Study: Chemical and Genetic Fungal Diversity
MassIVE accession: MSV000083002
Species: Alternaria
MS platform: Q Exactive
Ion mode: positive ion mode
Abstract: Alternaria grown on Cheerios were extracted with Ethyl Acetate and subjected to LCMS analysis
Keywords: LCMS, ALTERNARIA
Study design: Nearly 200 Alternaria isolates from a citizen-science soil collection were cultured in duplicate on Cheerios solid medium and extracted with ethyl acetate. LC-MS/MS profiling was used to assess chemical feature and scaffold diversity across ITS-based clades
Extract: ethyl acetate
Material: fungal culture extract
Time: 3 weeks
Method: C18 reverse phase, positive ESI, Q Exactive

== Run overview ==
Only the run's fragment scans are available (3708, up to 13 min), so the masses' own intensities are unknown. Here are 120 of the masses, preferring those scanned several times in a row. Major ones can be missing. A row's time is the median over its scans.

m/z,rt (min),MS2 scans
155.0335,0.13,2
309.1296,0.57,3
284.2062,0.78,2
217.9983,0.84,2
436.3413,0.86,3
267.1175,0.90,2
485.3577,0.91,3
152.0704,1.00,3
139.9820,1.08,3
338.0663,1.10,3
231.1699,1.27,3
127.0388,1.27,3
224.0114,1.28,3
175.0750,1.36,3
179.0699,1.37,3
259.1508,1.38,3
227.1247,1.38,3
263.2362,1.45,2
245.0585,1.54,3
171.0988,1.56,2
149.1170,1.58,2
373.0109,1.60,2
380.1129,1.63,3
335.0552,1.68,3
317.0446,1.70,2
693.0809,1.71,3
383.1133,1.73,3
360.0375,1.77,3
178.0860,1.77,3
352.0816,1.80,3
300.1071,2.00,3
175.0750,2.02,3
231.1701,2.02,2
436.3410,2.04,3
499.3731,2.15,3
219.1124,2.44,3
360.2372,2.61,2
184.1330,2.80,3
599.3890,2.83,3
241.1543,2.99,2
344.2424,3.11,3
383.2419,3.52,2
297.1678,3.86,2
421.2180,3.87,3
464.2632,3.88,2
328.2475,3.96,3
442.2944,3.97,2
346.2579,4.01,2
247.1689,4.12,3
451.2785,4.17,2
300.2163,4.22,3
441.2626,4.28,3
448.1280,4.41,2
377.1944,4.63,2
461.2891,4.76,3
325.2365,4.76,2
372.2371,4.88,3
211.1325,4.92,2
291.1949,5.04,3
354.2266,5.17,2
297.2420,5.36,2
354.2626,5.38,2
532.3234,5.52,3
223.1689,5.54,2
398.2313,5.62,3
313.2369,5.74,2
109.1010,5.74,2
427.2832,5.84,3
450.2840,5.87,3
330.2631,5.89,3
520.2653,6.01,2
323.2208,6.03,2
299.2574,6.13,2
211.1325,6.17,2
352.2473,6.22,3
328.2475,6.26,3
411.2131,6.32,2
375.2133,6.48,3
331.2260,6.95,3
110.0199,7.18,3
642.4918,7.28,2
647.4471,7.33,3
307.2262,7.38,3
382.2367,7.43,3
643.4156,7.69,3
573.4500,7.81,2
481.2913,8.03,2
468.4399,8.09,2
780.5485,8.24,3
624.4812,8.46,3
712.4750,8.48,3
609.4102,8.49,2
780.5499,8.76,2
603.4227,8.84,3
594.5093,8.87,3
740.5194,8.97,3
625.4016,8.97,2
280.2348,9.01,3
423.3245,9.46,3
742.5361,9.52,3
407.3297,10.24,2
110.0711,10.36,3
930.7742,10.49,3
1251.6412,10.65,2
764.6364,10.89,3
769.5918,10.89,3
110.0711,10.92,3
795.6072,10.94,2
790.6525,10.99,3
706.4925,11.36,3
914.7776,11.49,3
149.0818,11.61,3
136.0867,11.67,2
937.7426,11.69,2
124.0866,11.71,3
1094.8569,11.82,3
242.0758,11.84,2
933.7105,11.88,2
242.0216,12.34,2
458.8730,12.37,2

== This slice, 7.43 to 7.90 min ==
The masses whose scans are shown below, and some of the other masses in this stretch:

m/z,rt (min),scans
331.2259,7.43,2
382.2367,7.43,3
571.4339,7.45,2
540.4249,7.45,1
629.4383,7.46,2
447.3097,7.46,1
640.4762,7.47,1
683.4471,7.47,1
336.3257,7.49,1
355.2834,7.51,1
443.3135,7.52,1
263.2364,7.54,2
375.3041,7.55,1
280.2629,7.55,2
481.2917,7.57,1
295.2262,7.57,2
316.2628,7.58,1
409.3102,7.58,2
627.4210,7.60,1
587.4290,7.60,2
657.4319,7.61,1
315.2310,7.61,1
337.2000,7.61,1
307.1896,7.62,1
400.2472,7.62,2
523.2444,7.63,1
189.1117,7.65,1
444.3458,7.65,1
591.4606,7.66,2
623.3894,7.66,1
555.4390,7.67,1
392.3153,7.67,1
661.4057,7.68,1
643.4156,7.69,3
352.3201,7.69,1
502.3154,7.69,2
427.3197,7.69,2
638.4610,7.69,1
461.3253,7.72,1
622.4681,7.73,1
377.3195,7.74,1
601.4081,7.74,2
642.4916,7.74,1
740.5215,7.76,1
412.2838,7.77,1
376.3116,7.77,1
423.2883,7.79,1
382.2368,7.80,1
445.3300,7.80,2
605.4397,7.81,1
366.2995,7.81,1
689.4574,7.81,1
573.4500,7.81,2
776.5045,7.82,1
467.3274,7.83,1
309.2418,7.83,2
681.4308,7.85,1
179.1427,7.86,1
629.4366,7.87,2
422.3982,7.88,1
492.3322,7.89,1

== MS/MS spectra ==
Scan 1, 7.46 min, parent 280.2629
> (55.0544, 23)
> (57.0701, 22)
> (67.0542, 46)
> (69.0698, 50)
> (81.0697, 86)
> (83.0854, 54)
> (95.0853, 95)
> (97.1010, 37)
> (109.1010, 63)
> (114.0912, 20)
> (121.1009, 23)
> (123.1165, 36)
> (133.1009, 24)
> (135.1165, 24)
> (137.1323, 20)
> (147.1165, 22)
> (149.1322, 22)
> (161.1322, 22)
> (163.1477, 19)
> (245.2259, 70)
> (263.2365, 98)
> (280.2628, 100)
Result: A weak lead: FA 18:2 amide, C18H33NO, [M+H]+. Confidence 0.66.
Peak formulas, by exact mass:
- 55.0544 C4H7+
- 57.0701 C4H9+
- 67.0542 C5H7+
- 69.0698 C5H9+
- 81.0697 C6H9+
- 83.0854 C6H11+
- 95.0853 C7H11+
- 97.1010 C7H13+
- 109.1010 C8H13+
- 114.0912 C6H12NO+
- 123.1165 C9H15+
- 135.1165 C10H15+
- 137.1323 C10H17+
- 147.1165 C11H15+
- 149.1322 C11H17+
- 163.1477 C12H19+
- 245.2259 C18H29+ (loss of H2O + NH3)
- 263.2365 C18H31O+ (loss of NH3)
- 280.2628 C18H34NO+ (precursor)

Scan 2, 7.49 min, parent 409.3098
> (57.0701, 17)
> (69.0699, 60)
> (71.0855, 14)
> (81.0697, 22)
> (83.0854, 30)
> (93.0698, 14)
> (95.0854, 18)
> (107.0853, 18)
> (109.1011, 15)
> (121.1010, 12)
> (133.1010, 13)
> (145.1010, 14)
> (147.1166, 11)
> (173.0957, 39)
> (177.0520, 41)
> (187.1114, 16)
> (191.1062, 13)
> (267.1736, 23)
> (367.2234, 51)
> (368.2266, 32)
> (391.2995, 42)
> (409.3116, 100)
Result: Ion formula probably C28H41O2+. Confidence 0.81.
Peak formulas, by exact mass:
- 57.0701 C4H9+
- 69.0699 C5H9+
- 71.0855 C5H11+
- 81.0697 C6H9+
- 83.0854 C6H11+
- 93.0698 C7H9+
- 95.0854 C7H11+
- 107.0853 C8H11+
- 109.1011 C8H13+
- 145.1010 C11H13+
- 147.1166 C11H15+
- 173.0957 C12H13O+
- 187.1114 C13H15O+
- 191.1062 C12H15O2+
- 267.1736 C19H23O+
- 391.2995 C28H39O+ (loss of H2O)
- 409.3116 C28H41O2+ (precursor)

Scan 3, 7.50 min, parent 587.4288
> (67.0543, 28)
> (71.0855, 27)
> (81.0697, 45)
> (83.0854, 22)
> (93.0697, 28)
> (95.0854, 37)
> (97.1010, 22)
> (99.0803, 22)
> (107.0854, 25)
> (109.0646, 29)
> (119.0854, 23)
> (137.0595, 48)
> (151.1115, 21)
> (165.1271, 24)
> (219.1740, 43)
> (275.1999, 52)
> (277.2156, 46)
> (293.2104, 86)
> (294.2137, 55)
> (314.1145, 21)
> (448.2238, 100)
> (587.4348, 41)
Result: Ion formula probably C36H59O6+. Confidence 0.81.
Peak formulas, by exact mass:
- 67.0543 C5H7+
- 71.0855 C5H11+
- 81.0697 C6H9+
- 83.0854 C6H11+
- 93.0697 C7H9+
- 95.0854 C7H11+
- 97.1010 C7H13+
- 99.0803 C6H11O+
- 107.0854 C8H11+
- 109.0646 C7H9O+
- 119.0854 C9H11+
- 137.0595 C8H9O2+
- 151.1115 C10H15O+
- 165.1271 C11H17O+
- 219.1740 C15H23O+
- 275.1999 C18H27O2+
- 277.2156 C18H29O2+
- 293.2104 C18H29O3+
- 587.4348 C36H59O6+ (precursor)

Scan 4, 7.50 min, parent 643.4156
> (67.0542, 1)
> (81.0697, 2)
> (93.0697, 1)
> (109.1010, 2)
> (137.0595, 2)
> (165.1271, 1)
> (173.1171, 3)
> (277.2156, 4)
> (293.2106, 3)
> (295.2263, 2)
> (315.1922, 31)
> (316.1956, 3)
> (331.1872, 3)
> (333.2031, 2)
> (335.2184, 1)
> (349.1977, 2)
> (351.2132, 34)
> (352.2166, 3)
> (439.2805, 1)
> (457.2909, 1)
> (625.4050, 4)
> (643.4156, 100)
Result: Likely formula C36H60O8 ([M+Na]+, ion C36H60NaO8+). Confidence 0.80.
Peak formulas, by exact mass:
- 67.0542 C5H7+
- 81.0697 C6H9+
- 109.1010 C8H13+
- 137.0595 C8H9O2+
- 173.1171 C9H17O3+
- 277.2156 C18H29O2+
- 293.2106 C18H29O3+
- 295.2263 C18H31O3+
- 315.1922 C18H28NaO3+
- 331.1872 C18H28NaO4+
- 333.2031 C18H30NaO4+
- 349.1977 C18H30NaO5+
- 351.2132 C18H32NaO5+
- 439.2805 C26H40NaO4+
- 625.4050 C36H58NaO7+ (loss of H2O)
- 643.4156 C36H60NaO8+ (precursor)

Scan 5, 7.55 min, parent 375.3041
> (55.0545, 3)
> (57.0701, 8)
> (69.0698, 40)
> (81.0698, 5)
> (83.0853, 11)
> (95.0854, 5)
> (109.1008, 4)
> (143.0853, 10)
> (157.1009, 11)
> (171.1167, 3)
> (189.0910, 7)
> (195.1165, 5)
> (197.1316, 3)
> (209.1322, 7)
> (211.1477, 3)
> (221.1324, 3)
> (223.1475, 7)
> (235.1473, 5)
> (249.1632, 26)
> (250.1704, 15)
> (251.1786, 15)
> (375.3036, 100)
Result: Composition C28H39+; not identified further. Confidence 1.00.
Peak formulas, by exact mass:
- 55.0545 C4H7+
- 57.0701 C4H9+
- 69.0698 C5H9+
- 81.0698 C6H9+
- 83.0853 C6H11+
- 95.0854 C7H11+
- 109.1008 C8H13+
- 143.0853 C11H11+
- 157.1009 C12H13+
- 171.1167 C13H15+
- 195.1165 C15H15+
- 197.1316 C15H17+
- 209.1322 C16H17+
- 211.1477 C16H19+
- 221.1324 C17H17+
- 223.1475 C17H19+
- 235.1473 C18H19+
- 249.1632 C19H21+
- 250.1704 C19H22+•
- 251.1786 C19H23+
- 375.3036 C28H39+ (precursor)

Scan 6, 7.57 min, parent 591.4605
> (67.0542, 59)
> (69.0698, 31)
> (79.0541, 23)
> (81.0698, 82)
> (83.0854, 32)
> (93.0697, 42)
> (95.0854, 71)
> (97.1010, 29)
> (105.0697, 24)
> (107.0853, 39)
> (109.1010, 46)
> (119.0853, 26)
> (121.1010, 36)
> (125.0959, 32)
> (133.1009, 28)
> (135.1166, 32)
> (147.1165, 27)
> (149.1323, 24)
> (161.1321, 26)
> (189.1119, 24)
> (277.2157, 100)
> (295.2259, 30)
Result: Composition C36H63O6+; not identified further. Confidence 0.99.
Peak formulas, by exact mass:
- 67.0542 C5H7+
- 69.0698 C5H9+
- 79.0541 C6H7+
- 81.0698 C6H9+
- 83.0854 C6H11+
- 93.0697 C7H9+
- 95.0854 C7H11+
- 97.1010 C7H13+
- 105.0697 C8H9+
- 107.0853 C8H11+
- 109.1010 C8H13+
- 119.0853 C9H11+
- 125.0959 C8H13O+
- 135.1166 C10H15+
- 147.1165 C11H15+
- 149.1323 C11H17+
- 161.1321 C12H17+
- 189.1119 C9H17O4+
- 277.2157 C18H29O2+
- 295.2259 C18H31O3+

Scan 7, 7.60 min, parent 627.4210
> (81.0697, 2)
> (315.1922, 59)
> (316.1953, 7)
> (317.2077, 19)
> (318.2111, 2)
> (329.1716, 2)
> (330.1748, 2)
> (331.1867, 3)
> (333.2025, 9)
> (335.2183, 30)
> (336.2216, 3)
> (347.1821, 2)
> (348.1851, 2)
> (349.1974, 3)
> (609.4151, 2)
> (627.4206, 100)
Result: Ion formula probably C36H60NaO7+. Confidence 0.59.
Peak formulas, by exact mass:
- 315.1922 C18H28NaO3+
- 317.2077 C18H30NaO3+
- 331.1867 C18H28NaO4+
- 333.2025 C18H30NaO4+
- 335.2183 C18H32NaO4+
- 349.1974 C18H30NaO5+
- 627.4206 C36H60NaO7+ (precursor)

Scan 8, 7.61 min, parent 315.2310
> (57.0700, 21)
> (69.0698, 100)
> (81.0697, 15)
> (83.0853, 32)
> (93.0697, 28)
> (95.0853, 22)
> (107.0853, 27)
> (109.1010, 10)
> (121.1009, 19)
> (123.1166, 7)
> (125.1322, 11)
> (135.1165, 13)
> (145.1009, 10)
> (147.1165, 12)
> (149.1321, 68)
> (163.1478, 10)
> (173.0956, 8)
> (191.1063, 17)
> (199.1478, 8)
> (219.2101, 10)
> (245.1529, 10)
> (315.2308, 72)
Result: Composition C21H31O2+; not identified further. Confidence 1.00.
Peak formulas, by exact mass:
- 57.0700 C4H9+
- 69.0698 C5H9+
- 81.0697 C6H9+
- 83.0853 C6H11+
- 93.0697 C7H9+
- 95.0853 C7H11+
- 107.0853 C8H11+
- 109.1010 C8H13+
- 123.1166 C9H15+
- 125.1322 C9H17+
- 135.1165 C10H15+
- 145.1009 C11H13+
- 147.1165 C11H15+
- 149.1321 C11H17+
- 163.1478 C12H19+
- 173.0956 C12H13O+
- 191.1063 C12H15O2+
- 199.1478 C15H19+
- 219.2101 C16H27+ (loss of C5H4O2)
- 245.1529 C16H21O2+ (loss of C5H10)
- 315.2308 C21H31O2+ (precursor)

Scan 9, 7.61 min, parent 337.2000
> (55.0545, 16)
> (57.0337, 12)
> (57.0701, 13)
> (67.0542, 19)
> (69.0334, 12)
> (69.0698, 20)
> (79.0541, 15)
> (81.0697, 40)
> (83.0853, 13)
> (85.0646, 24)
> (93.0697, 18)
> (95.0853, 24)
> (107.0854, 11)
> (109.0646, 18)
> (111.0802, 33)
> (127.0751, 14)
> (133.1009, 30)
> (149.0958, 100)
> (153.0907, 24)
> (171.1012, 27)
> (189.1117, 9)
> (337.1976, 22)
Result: Likely formula C19H28O5 ([M+H]+, ion C19H29O5+). Confidence 0.93.
Peak formulas, by exact mass:
- 55.0545 C4H7+
- 57.0337 C3H5O+
- 57.0701 C4H9+
- 67.0542 C5H7+
- 69.0334 C4H5O+
- 69.0698 C5H9+
- 79.0541 C6H7+
- 81.0697 C6H9+
- 83.0853 C6H11+
- 85.0646 C5H9O+
- 93.0697 C7H9+
- 95.0853 C7H11+
- 107.0854 C8H11+
- 109.0646 C7H9O+
- 111.0802 C7H11O+
- 127.0751 C7H11O2+
- 149.0958 C10H13O+
- 153.0907 C9H13O2+
- 171.1012 C9H15O3+
- 189.1117 C9H17O4+
- 337.1976 C19H29O5+ (precursor)

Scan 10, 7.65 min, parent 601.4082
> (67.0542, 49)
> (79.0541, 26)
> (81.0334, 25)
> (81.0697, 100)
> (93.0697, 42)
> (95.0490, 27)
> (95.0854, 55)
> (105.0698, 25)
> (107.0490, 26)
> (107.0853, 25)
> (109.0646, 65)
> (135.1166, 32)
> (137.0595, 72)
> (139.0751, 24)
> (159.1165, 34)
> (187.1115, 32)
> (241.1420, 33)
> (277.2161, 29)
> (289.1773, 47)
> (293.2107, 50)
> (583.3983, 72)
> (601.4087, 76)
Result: Composition C36H57O7+; not identified further. Confidence 0.91.
Peak formulas, by exact mass:
- 67.0542 C5H7+
- 79.0541 C6H7+
- 81.0334 C5H5O+
- 81.0697 C6H9+
- 93.0697 C7H9+
- 95.0490 C6H7O+
- 95.0854 C7H11+
- 105.0698 C8H9+
- 107.0490 C7H7O+
- 107.0853 C8H11+
- 109.0646 C7H9O+
- 135.1166 C10H15+
- 137.0595 C8H9O2+
- 139.0751 C8H11O2+
- 159.1165 C12H15+
- 187.1115 C13H15O+
- 241.1420 C13H21O4+
- 277.2161 C18H29O2+
- 293.2107 C18H29O3+
- 583.3983 C36H55O6+ (loss of H2O)
- 601.4087 C36H57O7+ (precursor)

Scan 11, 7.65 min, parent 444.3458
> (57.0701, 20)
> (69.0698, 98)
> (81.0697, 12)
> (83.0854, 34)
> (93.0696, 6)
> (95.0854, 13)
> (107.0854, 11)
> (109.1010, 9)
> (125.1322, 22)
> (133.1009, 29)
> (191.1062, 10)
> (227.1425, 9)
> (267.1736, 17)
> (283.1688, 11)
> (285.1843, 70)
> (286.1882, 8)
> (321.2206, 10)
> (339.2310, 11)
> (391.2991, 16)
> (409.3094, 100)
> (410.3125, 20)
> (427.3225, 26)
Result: Likely formula C28H42O3 ([M+NH4]+, ion C28H46NO3+). Confidence 0.99.
Possible structures for C28H42O3 [M+NH4]+ (probability):
- 0.11 (14alpha,22e)-14-hydroxyergosta-7,22-diene-3,6-dione, CC(C)C(C)C=CC(C)C1CCC2(O)C3=CC(=O)C4CC(=O)CCC4(C)C3CCC12C
- 0.89 other
Peak formulas, by exact mass:
- 57.0701 C4H9+
- 69.0698 C5H9+
- 81.0697 C6H9+
- 83.0854 C6H11+
- 93.0696 C7H9+
- 95.0854 C7H11+
- 107.0854 C8H11+
- 109.1010 C8H13+
- 125.1322 C9H17+
- 191.1062 C12H15O2+
- 227.1425 C16H19O+
- 285.1843 C19H25O2+
- 391.2991 C28H39O+ (loss of 2 H2O + NH3)
- 409.3094 C28H41O2+ (loss of H2O + NH3)

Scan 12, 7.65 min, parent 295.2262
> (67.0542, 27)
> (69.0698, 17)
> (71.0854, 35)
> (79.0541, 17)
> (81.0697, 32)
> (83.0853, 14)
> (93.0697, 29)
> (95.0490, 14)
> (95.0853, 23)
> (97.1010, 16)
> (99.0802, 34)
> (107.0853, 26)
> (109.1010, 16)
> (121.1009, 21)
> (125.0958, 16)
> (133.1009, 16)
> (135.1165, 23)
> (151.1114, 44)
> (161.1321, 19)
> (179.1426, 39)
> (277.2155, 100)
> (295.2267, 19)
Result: Composition C18H31O3+; not identified further. Confidence 1.00. Likely class: Fatty Acyls.
Peak formulas, by exact mass:
- 67.0542 C5H7+
- 69.0698 C5H9+
- 71.0854 C5H11+
- 79.0541 C6H7+
- 81.0697 C6H9+
- 83.0853 C6H11+
- 93.0697 C7H9+
- 95.0490 C6H7O+
- 95.0853 C7H11+
- 97.1010 C7H13+
- 99.0802 C6H11O+
- 107.0853 C8H11+
- 109.1010 C8H13+
- 125.0958 C8H13O+
- 135.1165 C10H15+
- 151.1114 C10H15O+
- 161.1321 C12H17+
- 179.1426 C12H19O+
- 277.2155 C18H29O2+ (loss of H2O)
- 295.2267 C18H31O3+ (precursor)

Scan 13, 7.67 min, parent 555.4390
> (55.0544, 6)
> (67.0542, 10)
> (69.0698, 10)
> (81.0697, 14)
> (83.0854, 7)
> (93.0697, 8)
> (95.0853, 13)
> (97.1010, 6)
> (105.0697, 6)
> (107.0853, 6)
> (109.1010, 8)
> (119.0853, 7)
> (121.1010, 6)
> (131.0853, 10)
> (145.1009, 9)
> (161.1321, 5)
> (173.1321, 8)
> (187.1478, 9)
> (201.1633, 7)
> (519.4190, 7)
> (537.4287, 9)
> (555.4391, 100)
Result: Composition C36H59O4+; not identified further. Confidence 0.95.
Peak formulas, by exact mass:
- 55.0544 C4H7+
- 67.0542 C5H7+
- 69.0698 C5H9+
- 81.0697 C6H9+
- 83.0854 C6H11+
- 93.0697 C7H9+
- 95.0853 C7H11+
- 97.1010 C7H13+
- 105.0697 C8H9+
- 107.0853 C8H11+
- 109.1010 C8H13+
- 119.0853 C9H11+
- 131.0853 C10H11+
- 145.1009 C11H13+
- 161.1321 C12H17+
- 173.1321 C13H17+
- 187.1478 C14H19+
- 201.1633 C15H21+
- 519.4190 C36H55O2+ (loss of 2 H2O)
- 537.4287 C36H57O3+ (loss of H2O)
- 555.4391 C36H59O4+ (precursor)

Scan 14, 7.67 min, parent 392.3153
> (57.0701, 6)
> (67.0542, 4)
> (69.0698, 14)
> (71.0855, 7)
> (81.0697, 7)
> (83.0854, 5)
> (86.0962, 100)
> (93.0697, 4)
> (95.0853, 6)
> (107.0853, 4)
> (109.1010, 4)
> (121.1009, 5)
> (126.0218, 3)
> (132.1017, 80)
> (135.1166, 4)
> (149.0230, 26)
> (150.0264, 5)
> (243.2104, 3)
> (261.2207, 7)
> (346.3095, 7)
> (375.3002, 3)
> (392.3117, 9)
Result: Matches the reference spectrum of FA 18:3 amide of leucine: C24H41NO3, ion [M+H]+. Double-bond position and branching are not determined. Compound class: N-acyl amide.
Peak formulas, by exact mass:
- 81.0697 C6H9+
- 86.0962 C5H12N+
- 93.0697 C7H9+
- 95.0853 C7H11+
- 107.0853 C8H11+
- 109.1010 C8H13+
- 132.1017 C6H14NO2+
- 135.1166 C10H15+
- 149.0230 C8H5O3+
- 243.2104 C18H27+
- 261.2207 C18H29O+
- 346.3095 C23H40NO+ (loss of CH2O2)
- 392.3117 C24H42NO3+ (precursor)

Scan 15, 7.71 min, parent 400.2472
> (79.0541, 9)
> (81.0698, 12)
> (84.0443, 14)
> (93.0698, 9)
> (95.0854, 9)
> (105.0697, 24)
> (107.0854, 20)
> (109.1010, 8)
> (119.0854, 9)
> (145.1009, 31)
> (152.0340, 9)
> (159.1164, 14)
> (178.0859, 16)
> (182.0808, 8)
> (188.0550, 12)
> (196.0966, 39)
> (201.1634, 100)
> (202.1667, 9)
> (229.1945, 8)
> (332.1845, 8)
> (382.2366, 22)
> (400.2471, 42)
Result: [M+H]+, C24H33NO4, C(=CC)C=CC1C=CC2CC(C)CCC2C1(C)C(O)=C1C(=O)C(C(C)O)N=C1O, Altersetin [level 2] The spectrum does not separate it from CC=CC=CC1C=CC2CC(C)CCC2C1(C)C(=O)c1c(O)[nH]c(C(C)O)c1O. Class: Pyrrolines.
Peak formulas, by exact mass:
- 79.0541 C6H7+
- 81.0698 C6H9+
- 84.0443 C4H6NO+
- 93.0698 C7H9+
- 95.0854 C7H11+
- 105.0697 C8H9+
- 107.0854 C8H11+
- 109.1010 C8H13+
- 119.0854 C9H11+
- 145.1009 C11H13+
- 152.0340 C7H6NO3+
- 159.1164 C12H15+
- 178.0859 C10H12NO2+
- 182.0808 C9H12NO3+
- 196.0966 C10H14NO3+
- 201.1634 C15H21+
- 332.1845 C19H26NO4+ (loss of C5H8)
- 382.2366 C24H32NO3+ (loss of H2O)
- 400.2471 C24H34NO4+ (precursor)

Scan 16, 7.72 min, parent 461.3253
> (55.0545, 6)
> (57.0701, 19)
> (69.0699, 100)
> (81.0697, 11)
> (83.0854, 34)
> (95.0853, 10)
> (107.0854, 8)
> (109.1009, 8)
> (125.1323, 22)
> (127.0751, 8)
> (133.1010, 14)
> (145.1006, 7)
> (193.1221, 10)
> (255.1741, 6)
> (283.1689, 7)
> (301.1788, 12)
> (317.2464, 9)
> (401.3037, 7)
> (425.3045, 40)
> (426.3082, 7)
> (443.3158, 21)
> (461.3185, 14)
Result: Composition C28H45O5+; not identified further. Confidence 0.99.
Peak formulas, by exact mass:
- 55.0545 C4H7+
- 57.0701 C4H9+
- 69.0699 C5H9+
- 81.0697 C6H9+
- 83.0854 C6H11+
- 95.0853 C7H11+
- 107.0854 C8H11+
- 109.1009 C8H13+
- 125.1323 C9H17+
- 127.0751 C7H11O2+
- 145.1006 C11H13+
- 193.1221 C12H17O2+
- 255.1741 C18H23O+
- 301.1788 C19H25O3+
- 317.2464 C21H33O2+
- 401.3037 C26H41O3+ (loss of C2H4O2)
- 425.3045 C28H41O3+ (loss of 2 H2O)
- 443.3158 C28H43O4+ (loss of H2O)

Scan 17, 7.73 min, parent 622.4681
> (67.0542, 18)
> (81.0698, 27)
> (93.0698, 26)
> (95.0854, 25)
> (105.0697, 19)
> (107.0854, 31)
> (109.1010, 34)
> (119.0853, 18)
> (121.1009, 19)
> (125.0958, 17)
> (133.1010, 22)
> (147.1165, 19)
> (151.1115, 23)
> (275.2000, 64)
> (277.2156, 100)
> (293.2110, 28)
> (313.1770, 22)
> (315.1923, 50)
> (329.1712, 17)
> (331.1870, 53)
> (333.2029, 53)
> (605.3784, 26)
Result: Small ions: 151.1115 C10H15O+, 147.1165 C11H15+, 125.0958 C8H13O+, 119.0853 C9H11+, 109.1010 C8H13+, 107.0854 C8H11+, 105.0697 C8H9+, 95.0854 C7H11+, 93.0698 C7H9+, 81.0698 C6H9+, 67.0542 C5H7+.

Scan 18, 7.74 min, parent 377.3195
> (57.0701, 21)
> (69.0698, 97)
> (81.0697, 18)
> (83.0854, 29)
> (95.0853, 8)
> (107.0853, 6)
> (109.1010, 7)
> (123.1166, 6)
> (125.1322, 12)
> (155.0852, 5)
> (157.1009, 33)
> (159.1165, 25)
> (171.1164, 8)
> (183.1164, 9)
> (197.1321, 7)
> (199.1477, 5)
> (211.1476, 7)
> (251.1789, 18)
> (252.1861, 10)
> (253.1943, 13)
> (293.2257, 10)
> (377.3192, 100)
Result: Composition C28H41+; not identified further. Confidence 1.00.
Peak formulas, by exact mass:
- 57.0701 C4H9+
- 69.0698 C5H9+
- 81.0697 C6H9+
- 83.0854 C6H11+
- 95.0853 C7H11+
- 107.0853 C8H11+
- 109.1010 C8H13+
- 123.1166 C9H15+
- 125.1322 C9H17+
- 155.0852 C12H11+
- 157.1009 C12H13+
- 159.1165 C12H15+
- 171.1164 C13H15+
- 183.1164 C14H15+
- 197.1321 C15H17+
- 199.1477 C15H19+
- 211.1476 C16H19+
- 251.1789 C19H23+
- 252.1861 C19H24+•
- 253.1943 C19H25+
- 293.2257 C22H29+ (loss of C6H12)
- 377.3192 C28H41+ (precursor)

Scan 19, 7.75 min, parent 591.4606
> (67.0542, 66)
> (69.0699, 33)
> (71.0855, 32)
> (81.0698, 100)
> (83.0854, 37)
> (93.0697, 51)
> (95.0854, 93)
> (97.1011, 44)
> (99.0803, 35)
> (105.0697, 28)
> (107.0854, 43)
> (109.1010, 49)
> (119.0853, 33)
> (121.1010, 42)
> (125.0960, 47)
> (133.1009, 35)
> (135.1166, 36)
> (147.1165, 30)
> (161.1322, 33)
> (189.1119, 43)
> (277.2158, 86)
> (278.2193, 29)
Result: Composition C36H63O6+; not identified further. Confidence 0.99.
Peak formulas, by exact mass:
- 67.0542 C5H7+
- 69.0699 C5H9+
- 71.0855 C5H11+
- 81.0698 C6H9+
- 83.0854 C6H11+
- 93.0697 C7H9+
- 95.0854 C7H11+
- 97.1011 C7H13+
- 99.0803 C6H11O+
- 105.0697 C8H9+
- 107.0854 C8H11+
- 109.1010 C8H13+
- 119.0853 C9H11+
- 125.0960 C8H13O+
- 135.1166 C10H15+
- 147.1165 C11H15+
- 161.1322 C12H17+
- 189.1119 C9H17O4+
- 277.2158 C18H29O2+

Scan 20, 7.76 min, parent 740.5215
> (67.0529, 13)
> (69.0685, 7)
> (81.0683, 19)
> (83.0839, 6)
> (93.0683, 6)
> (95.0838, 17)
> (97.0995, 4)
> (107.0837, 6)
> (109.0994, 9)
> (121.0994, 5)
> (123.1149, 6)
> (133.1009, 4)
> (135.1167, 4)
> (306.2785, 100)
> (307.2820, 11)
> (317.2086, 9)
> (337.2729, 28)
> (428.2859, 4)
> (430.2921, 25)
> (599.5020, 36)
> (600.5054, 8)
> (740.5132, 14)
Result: Fragments are those of a phosphatidylethanolamine. Mass fits PE 36:4, C41H74NO8P, as [M+H]+. Only the total of carbons and double bonds is known.
Peak formulas, by exact mass:
- 135.1167 C10H15+
- 306.2785 C20H36NO+
- 337.2729 C21H37O3+
- 430.2921 C19H45NO7P+
- 599.5020 C39H67O4+
- 740.5132 C41H75NO8P+ (precursor)

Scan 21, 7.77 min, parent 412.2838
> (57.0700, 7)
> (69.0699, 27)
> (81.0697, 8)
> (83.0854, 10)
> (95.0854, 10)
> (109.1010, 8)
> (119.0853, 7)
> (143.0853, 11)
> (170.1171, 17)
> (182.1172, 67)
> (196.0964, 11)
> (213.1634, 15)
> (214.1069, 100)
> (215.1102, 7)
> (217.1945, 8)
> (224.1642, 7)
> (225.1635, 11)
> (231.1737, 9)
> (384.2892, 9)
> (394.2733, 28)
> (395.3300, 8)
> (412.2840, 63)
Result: Composition C26H38NO3+; not identified further. Confidence 0.99.
Peak formulas, by exact mass:
- 57.0700 C4H9+
- 69.0699 C5H9+
- 81.0697 C6H9+
- 83.0854 C6H11+
- 95.0854 C7H11+
- 109.1010 C8H13+
- 119.0853 C9H11+
- 143.0853 C11H11+
- 170.1171 C9H16NO2+
- 182.1172 C10H16NO2+
- 196.0964 C10H14NO3+
- 213.1634 C16H21+
- 217.1945 C16H25+
- 224.1642 C13H22NO2+
- 225.1635 C17H21+
- 231.1737 C16H23O+
- 384.2892 C25H38NO2+ (loss of CO)
- 394.2733 C26H36NO2+ (loss of H2O)
- 412.2840 C26H38NO3+ (precursor)

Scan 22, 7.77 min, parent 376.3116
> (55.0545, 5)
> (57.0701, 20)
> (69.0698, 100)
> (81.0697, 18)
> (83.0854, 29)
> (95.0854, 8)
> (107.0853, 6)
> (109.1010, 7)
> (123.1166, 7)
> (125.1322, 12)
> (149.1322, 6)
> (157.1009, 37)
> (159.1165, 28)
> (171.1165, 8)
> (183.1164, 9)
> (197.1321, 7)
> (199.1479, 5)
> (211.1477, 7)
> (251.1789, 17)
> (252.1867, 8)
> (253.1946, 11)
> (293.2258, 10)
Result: Small ions: 171.1165 C13H15+, 159.1165 C12H15+, 157.1009 C12H13+, 149.1322 C11H17+, 125.1322 C9H17+, 123.1166 C9H15+, 109.1010 C8H13+, 107.0853 C8H11+, 95.0854 C7H11+, 83.0854 C6H11+, 81.0697 C6H9+, 69.0698 C5H9+, 57.0701 C4H9+.

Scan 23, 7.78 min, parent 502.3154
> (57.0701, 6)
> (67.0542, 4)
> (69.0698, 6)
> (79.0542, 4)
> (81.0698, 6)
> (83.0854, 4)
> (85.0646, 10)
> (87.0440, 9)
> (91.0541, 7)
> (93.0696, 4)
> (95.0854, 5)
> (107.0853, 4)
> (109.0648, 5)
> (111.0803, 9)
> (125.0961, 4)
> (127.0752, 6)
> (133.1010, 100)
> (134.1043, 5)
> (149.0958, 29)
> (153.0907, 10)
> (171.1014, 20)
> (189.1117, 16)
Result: Composition C29H44NO6+; not identified further. Confidence 1.00. Likely class: Benzene and substituted derivatives.
Peak formulas, by exact mass:
- 57.0701 C4H9+
- 69.0698 C5H9+
- 81.0698 C6H9+
- 83.0854 C6H11+
- 85.0646 C5H9O+
- 87.0440 C4H7O2+
- 91.0541 C7H7+
- 95.0854 C7H11+
- 107.0853 C8H11+
- 109.0648 C7H9O+
- 111.0803 C7H11O+
- 125.0961 C8H13O+
- 127.0752 C7H11O2+
- 149.0958 C10H13O+
- 153.0907 C9H13O2+
- 171.1014 C9H15O3+
- 189.1117 C9H17O4+

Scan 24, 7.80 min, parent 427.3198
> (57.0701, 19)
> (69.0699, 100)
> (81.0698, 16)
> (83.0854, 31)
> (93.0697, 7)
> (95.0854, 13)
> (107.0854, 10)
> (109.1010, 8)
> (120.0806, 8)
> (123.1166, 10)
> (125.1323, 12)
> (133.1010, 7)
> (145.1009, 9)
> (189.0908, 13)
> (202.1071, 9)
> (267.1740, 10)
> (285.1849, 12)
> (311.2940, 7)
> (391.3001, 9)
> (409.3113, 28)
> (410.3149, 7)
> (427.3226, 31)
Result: Appears at about the same time as scan 11, and the two masses fit one molecule, C28H42O3, as [M+NH4]+ there and [M+H]+ here. That would make the ion C28H43O3+.
Possible structures for C28H42O3 [M+H]+ (probability):
- 0.07 5,8-Epidioxyergosta-6,9(11),22-trien-3-ol, CC(C)C(C)C=CC(C)C1CCC2C34C=CC5(CC(O)CCC5(C)C3=CCC12C)OO4
- 0.06 CC(C)C(C)C=CC(C)C1CCC2C3C(=O)C4OC45CC(O)CCC5(C)C3=CCC12C
- 0.87 other
Peak formulas, by exact mass:
- 57.0701 C4H9+
- 69.0699 C5H9+
- 81.0698 C6H9+
- 83.0854 C6H11+
- 93.0697 C7H9+
- 95.0854 C7H11+
- 107.0854 C8H11+
- 109.1010 C8H13+
- 123.1166 C9H15+
- 125.1323 C9H17+
- 145.1009 C11H13+
- 189.0908 C12H13O2+
- 267.1740 C19H23O+
- 285.1849 C19H25O2+
- 311.2940 C20H39O2+
- 391.3001 C28H39O+ (loss of 2 H2O)
- 427.3226 C28H43O3+ (precursor)

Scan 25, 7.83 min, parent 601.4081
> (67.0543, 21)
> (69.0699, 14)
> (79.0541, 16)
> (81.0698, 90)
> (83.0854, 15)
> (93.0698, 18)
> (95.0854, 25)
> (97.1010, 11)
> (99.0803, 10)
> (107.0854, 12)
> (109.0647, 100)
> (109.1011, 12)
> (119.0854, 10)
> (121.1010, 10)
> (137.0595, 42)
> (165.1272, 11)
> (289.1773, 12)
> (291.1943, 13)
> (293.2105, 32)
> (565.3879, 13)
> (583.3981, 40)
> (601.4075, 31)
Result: Ion formula probably C36H57O7+. Confidence 0.56.
Peak formulas, by exact mass:
- 67.0543 C5H7+
- 69.0699 C5H9+
- 79.0541 C6H7+
- 81.0698 C6H9+
- 83.0854 C6H11+
- 93.0698 C7H9+
- 95.0854 C7H11+
- 97.1010 C7H13+
- 99.0803 C6H11O+
- 107.0854 C8H11+
- 109.0647 C7H9O+
- 109.1011 C8H13+
- 119.0854 C9H11+
- 137.0595 C8H9O2+
- 165.1272 C11H17O+
- 291.1943 C18H27O3+
- 293.2105 C18H29O3+
- 565.3879 C36H53O5+ (loss of 2 H2O)
- 583.3981 C36H55O6+ (loss of H2O)
- 601.4075 C36H57O7+ (precursor)

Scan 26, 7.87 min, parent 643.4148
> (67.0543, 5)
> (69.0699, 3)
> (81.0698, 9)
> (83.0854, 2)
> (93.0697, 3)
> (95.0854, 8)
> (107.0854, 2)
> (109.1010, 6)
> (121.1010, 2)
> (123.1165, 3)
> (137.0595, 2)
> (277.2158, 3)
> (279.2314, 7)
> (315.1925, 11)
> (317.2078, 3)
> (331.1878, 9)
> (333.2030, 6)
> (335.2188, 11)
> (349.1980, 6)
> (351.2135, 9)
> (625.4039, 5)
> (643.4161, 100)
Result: Ion formula probably C36H60NaO8+. This scan alone may not settle the call. Confidence 0.72.
Peak formulas, by exact mass:
- 67.0543 C5H7+
- 69.0699 C5H9+
- 81.0698 C6H9+
- 83.0854 C6H11+
- 93.0697 C7H9+
- 95.0854 C7H11+
- 107.0854 C8H11+
- 109.1010 C8H13+
- 123.1165 C9H15+
- 137.0595 C8H9O2+
- 277.2158 C18H29O2+
- 279.2314 C18H31O2+
- 315.1925 C18H28NaO3+
- 317.2078 C18H30NaO3+
- 331.1878 C18H28NaO4+
- 333.2030 C18H30NaO4+
- 335.2188 C18H32NaO4+
- 349.1980 C18H30NaO5+
- 351.2135 C18H32NaO5+
- 643.4161 C36H60NaO8+ (precursor)

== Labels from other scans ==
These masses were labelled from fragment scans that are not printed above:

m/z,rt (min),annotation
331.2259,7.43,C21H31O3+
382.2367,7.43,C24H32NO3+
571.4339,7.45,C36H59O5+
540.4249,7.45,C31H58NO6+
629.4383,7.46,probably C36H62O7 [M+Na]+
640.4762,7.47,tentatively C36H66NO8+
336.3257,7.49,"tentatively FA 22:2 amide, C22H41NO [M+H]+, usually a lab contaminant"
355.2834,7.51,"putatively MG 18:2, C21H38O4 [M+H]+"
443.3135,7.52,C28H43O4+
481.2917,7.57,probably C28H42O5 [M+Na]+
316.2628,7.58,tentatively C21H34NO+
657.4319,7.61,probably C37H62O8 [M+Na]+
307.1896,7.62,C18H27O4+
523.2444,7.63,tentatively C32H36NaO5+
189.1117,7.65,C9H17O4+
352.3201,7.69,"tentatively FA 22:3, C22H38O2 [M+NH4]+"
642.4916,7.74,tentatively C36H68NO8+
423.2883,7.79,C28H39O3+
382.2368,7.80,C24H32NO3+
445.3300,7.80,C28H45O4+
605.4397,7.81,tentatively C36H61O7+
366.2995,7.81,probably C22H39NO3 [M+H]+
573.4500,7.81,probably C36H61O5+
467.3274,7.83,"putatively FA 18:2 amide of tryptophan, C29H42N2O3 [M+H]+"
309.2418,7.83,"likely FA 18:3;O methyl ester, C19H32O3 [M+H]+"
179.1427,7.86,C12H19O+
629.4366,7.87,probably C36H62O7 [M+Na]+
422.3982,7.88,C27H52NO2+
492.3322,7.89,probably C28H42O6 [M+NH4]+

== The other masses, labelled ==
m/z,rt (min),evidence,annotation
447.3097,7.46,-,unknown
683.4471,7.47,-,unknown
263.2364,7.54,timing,probably [M+H-NH3]+ of the molecule that gives 280.2629 (tentatively FA 18:2 amide)
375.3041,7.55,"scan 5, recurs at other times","C28H39+ (perhaps background, or a peak's tail)"
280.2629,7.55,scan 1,"tentatively FA 18:2 amide, C18H33NO [M+H]+"
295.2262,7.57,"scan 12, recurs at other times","C18H31O3+ (perhaps background, or a peak's tail)"
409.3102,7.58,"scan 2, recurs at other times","tentatively C28H41O2+ (perhaps background, or a peak's tail)"
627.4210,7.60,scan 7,tentatively C36H60NaO7+
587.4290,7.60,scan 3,tentatively C36H59O6+
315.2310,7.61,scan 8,C21H31O2+
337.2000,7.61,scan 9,probably C19H28O5 [M+H]+
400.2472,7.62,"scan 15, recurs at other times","putatively Altersetin or an isomer, C24H33NO4 [M+H]+ (perhaps background, or a peak's tail)"
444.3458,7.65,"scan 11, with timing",probably [M+NH4]+ of the molecule that gives 427.3197 (C28H42O3)
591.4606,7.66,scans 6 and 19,C36H63O6+
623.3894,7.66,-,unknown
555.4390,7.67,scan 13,C36H59O4+
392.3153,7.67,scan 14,"putatively FA 18:3 amide of leucine, C24H41NO3 [M+H]+"
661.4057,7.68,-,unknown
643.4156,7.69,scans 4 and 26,probably C36H60O8 [M+Na]+
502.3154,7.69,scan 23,C29H44NO6+
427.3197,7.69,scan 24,probably C28H42O3 [M+H]+
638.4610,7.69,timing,probably [M+NH4]+ of the molecule that gives 643.4156 (C36H60O8)
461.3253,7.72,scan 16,C28H45O5+
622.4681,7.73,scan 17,unknown
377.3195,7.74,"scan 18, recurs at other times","C28H41+ (perhaps background, or a peak's tail)"
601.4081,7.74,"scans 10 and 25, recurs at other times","C36H57O7+ (perhaps background, or a peak's tail)"
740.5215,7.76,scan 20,"PE 36:4, C41H74NO8P [M+H]+"
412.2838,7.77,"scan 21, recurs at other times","C26H38NO3+ (perhaps background, or a peak's tail)"
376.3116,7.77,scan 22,unknown
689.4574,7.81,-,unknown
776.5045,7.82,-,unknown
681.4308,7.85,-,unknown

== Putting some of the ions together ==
- At 7.55 min, 2 masses probably come from one molecule, tentatively FA 18:2 amide (C18H33NO): 280.2629 [M+H]+ and 263.2364 [M+H-NH3]+.
- At 7.69 min, 2 masses probably come from one molecule, C36H60O8: 643.4156 [M+Na]+ and 638.4610 [M+NH4]+.
- At 7.69 min, 2 masses probably come from one molecule, C28H42O3: 427.3197 [M+H]+ and 444.3458 [M+NH4]+.